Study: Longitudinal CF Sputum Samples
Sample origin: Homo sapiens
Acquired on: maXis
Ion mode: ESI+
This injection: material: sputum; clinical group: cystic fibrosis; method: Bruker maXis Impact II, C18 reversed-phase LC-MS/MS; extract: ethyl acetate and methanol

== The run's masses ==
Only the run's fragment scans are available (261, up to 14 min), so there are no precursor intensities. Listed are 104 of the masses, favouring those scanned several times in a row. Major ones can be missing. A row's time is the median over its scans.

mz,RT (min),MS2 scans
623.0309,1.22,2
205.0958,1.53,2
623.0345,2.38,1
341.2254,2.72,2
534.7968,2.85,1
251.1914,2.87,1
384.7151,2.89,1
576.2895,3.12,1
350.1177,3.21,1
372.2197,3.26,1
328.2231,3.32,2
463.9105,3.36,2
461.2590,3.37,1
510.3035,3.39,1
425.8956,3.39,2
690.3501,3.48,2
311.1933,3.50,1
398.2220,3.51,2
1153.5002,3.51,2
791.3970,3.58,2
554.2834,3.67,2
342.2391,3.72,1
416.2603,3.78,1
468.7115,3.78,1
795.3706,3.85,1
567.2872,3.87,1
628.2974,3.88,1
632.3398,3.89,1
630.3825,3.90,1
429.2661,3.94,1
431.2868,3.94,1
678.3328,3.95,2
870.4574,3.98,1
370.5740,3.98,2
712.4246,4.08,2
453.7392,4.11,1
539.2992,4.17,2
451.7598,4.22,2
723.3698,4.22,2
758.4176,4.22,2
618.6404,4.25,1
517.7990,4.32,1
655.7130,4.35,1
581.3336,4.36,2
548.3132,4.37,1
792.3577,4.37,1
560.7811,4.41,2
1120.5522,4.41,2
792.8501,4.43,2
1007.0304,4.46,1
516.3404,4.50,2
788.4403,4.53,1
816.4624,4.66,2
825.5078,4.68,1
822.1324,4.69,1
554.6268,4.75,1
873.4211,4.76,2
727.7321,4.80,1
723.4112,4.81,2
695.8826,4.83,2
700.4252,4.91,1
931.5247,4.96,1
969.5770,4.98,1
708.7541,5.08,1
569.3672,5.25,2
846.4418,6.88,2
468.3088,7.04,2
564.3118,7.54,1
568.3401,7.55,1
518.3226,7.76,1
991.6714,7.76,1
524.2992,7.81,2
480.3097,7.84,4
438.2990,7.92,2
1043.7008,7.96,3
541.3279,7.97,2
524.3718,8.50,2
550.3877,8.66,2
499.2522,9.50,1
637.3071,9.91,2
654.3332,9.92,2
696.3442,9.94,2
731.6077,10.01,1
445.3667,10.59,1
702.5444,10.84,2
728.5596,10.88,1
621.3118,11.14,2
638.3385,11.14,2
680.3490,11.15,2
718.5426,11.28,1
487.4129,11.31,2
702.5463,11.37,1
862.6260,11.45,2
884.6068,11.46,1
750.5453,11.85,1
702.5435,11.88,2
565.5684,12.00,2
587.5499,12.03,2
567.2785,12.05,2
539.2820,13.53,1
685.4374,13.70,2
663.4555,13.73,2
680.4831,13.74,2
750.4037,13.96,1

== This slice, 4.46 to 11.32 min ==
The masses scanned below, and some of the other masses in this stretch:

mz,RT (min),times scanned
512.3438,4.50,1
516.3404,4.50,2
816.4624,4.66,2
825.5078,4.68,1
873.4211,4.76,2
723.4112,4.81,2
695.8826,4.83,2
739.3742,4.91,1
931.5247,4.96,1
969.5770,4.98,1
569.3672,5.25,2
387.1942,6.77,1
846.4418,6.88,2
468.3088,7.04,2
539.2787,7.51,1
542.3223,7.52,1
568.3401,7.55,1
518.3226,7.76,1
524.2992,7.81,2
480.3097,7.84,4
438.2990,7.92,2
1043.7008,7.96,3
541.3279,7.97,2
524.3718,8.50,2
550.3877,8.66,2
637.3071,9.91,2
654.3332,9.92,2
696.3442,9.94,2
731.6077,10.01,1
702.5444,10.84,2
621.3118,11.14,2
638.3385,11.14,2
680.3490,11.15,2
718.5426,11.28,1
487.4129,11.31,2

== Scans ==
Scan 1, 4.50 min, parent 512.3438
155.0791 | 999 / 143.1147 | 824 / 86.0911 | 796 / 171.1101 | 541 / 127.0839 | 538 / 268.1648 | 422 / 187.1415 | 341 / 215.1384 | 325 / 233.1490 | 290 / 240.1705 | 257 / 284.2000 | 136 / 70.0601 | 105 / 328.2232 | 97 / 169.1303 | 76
Likely formula C25H45N5O6 ([M+H]+, ion C25H46N5O6+).
Peaks:
  215.1384 C10H19N2O3+
  233.1490 C10H21N2O4+
  240.1705 C12H22N3O2+
  268.1648 C13H22N3O3+
  328.2232 C16H30N3O4+ (C9H16N2O2 lost)

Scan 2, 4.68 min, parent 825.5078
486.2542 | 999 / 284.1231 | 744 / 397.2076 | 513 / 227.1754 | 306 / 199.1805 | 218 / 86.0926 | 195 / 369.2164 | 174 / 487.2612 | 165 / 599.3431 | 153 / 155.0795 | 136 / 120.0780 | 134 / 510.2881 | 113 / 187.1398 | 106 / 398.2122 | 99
Best ion formula, uncertain: C39H69N8O11+.
Peaks:
  199.1805 C11H23N2O+
  227.1754 C12H23N2O2+

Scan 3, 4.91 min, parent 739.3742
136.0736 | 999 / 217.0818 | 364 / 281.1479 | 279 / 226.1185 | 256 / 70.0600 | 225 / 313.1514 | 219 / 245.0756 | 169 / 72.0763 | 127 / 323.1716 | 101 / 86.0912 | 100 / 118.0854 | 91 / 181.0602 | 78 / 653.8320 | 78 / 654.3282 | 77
By mass alone: 118.0854 C5H12NO2+. No confident formula. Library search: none.

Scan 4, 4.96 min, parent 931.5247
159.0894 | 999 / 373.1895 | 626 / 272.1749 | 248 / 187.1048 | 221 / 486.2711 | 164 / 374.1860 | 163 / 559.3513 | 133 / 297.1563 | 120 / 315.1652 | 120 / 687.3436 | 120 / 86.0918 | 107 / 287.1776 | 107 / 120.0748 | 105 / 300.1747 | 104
Best ion formula, uncertain: C44H71N10O12+.
Peaks:
  272.1749 C16H22N3O+

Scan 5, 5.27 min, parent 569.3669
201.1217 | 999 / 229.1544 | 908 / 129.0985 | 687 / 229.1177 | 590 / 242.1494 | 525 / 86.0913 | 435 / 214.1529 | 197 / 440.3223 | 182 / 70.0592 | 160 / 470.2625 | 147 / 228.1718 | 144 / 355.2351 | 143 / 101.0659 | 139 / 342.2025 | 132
Likely formula C27H48N6O7 ([M+H]+, ion C27H49N6O7+).
Peaks:
  201.1217 C9H17N2O3+
  229.1544 C11H21N2O3+
  242.1494 C11H20N3O3+
  342.2025 C16H28N3O5+
  355.2351 C17H31N4O4+
  440.3223 C22H42N5O4+ (C5H7NO3 lost)

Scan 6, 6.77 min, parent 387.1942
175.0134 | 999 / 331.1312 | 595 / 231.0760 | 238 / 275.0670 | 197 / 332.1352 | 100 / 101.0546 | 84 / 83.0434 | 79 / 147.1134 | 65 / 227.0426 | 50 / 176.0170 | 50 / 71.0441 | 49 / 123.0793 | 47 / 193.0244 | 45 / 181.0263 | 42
Best ion formula, uncertain: C19H32O6P+.
Peaks:
  123.0793 C8H11O+
  175.0134 C6H8O4P+
  193.0244 C6H10O5P+ (C13H22O lost)
  231.0760 C10H16O4P+ (C9H16O2 lost)
  275.0670 C11H16O6P+ (C8H16 lost)
  331.1312 C15H24O6P+ (C4H8 lost)
Ranked candidates for C19H31O6P [M+H]+:
  CC(C)(C)c1ccc(OP2(=O)OCC(CO)(CO)CO2)c(C(C)(C)C)c1 (in silico) 0.18
  something else 0.82

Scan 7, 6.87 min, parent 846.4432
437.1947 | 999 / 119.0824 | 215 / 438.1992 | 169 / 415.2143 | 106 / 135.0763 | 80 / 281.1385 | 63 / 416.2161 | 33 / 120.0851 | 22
Best ion formula, uncertain: C48H64NO12+. This ion alone may not settle the call.
Peaks:
  281.1385 C15H21O5+
  437.1947 C26H29O6+

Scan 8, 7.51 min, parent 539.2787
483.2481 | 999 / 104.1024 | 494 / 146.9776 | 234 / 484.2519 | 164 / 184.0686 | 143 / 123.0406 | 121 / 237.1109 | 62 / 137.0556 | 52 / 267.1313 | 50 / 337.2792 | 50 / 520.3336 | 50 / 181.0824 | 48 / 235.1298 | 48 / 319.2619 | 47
Ion formula C26H44NaO10+; adduct and structure open. This scan alone may not settle the call. Much of the strong signal is not assigned to this ion.

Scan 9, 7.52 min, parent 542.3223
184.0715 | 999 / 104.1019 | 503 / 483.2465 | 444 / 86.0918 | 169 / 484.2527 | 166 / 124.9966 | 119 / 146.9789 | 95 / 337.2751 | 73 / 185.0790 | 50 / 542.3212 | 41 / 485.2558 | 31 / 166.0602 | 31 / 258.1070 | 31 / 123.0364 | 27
Probably LPC 20:5, C28H48NO7P, as [M+H]+.
Peaks:
  184.0715 C5H15NO4P+
  185.0790 C9H13O4+
  483.2465 C25H40O7P+ (C3H9N lost)
  542.3212 C28H49NO7P+ (precursor)

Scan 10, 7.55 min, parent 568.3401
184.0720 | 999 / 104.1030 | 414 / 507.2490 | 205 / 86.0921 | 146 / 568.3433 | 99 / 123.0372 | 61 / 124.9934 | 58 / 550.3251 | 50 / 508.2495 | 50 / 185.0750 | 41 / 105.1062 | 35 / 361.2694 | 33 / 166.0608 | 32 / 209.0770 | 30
Probably LPC 22:6, C30H50NO7P, as [M+H]+. This scan alone may not settle the call.
Peaks:
  184.0720 C5H15NO4P+
  550.3251 C30H49NO6P+ (H2O lost)
  568.3433 C30H51NO7P+ (precursor)

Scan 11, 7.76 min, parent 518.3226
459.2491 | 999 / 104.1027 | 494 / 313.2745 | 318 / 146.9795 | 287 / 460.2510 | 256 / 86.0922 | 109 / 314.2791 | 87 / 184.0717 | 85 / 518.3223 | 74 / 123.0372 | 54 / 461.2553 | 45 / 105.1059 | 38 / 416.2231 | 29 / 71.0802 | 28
Probably LPC 16:0, C24H50NO7P, as [M+Na]+.
Peaks:
  313.2745 C19H37O3+
  459.2491 C21H41NaO7P+ (C3H9N lost)
  518.3223 C24H50NNaO7P+ (precursor)

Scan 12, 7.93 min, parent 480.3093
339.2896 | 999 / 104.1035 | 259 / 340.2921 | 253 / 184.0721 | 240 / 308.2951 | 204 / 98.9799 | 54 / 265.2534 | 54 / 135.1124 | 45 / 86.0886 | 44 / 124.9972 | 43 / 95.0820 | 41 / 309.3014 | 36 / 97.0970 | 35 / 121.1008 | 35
Ion formula C23H47NO7P+; adduct and structure open. This scan alone may not settle the call.
Peaks:
  184.0721 C5H15NO4P+
  265.2534 C18H33O+
  308.2951 C20H38NO+ (C3H9O6P lost)
  339.2896 C21H39O3+ (C2H8NO4P lost)

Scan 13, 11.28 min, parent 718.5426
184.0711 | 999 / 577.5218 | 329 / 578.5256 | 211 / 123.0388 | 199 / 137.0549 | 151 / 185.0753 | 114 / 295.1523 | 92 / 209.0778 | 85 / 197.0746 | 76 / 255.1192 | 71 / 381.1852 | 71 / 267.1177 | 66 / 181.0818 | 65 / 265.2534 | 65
Best ion formula, uncertain: C39H77NO8P+. Class: Glycerophospholipids.
Peaks:
  184.0711 C5H15NO4P+
  265.2534 C18H33O+
  295.1523 C16H23O5+
  577.5218 C37H69O4+ (C2H8NO4P lost)
  578.5256 C33H73NO4P+ (C6H4O4 lost)

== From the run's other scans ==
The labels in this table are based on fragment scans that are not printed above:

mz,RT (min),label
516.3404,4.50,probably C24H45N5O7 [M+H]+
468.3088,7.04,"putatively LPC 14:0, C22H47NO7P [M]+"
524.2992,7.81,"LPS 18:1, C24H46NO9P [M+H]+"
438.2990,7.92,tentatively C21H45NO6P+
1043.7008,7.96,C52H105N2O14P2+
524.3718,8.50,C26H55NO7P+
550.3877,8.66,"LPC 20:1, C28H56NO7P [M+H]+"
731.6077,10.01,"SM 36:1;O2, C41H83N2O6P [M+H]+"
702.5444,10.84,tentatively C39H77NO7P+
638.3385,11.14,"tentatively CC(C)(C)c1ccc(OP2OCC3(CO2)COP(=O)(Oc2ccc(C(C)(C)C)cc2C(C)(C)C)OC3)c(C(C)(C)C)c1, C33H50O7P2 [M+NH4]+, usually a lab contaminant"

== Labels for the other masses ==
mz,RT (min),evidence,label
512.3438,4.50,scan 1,probably C25H45N5O6 [M+H]+
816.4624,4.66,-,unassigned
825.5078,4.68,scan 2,tentatively C39H69N8O11+
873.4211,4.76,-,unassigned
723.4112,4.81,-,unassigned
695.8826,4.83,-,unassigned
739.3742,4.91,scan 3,unassigned
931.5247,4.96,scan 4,tentatively C44H71N10O12+
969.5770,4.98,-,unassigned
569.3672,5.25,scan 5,probably C27H48N6O7 [M+H]+
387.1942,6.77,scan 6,tentatively C19H32O6P+
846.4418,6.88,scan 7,tentatively C48H64NO12+
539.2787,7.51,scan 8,probably C26H44NaO10+ (the spectrum may be mixed)
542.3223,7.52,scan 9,"likely LPC 20:5, C28H48NO7P [M+H]+"
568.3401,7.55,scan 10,"likely LPC 22:6, C30H50NO7P [M+H]+"
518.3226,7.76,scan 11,"likely LPC 16:0, C24H50NO7P [M+Na]+"
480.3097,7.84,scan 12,probably C23H47NO7P+
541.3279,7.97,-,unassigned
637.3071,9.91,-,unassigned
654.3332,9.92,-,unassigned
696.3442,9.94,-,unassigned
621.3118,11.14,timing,"probably [M+H]+ of the molecule that gives 638.3385 (C33H50O7P2), usually a lab contaminant"
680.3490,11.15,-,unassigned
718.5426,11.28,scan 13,tentatively C39H77NO8P+
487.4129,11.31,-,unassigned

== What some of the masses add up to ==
- At 11.14 min, 2 masses probably come from one molecule, tentatively CC(C)(C)c1ccc(OP2OCC3(CO2)COP(=O)(Oc2ccc(C(C)(C)C)cc2C(C)(C)C)OC3)c(C(C)(C)C)c1 (C33H50O7P2), usually a lab contaminant: 638.3385 [M+NH4]+ and 621.3118 [M+H]+.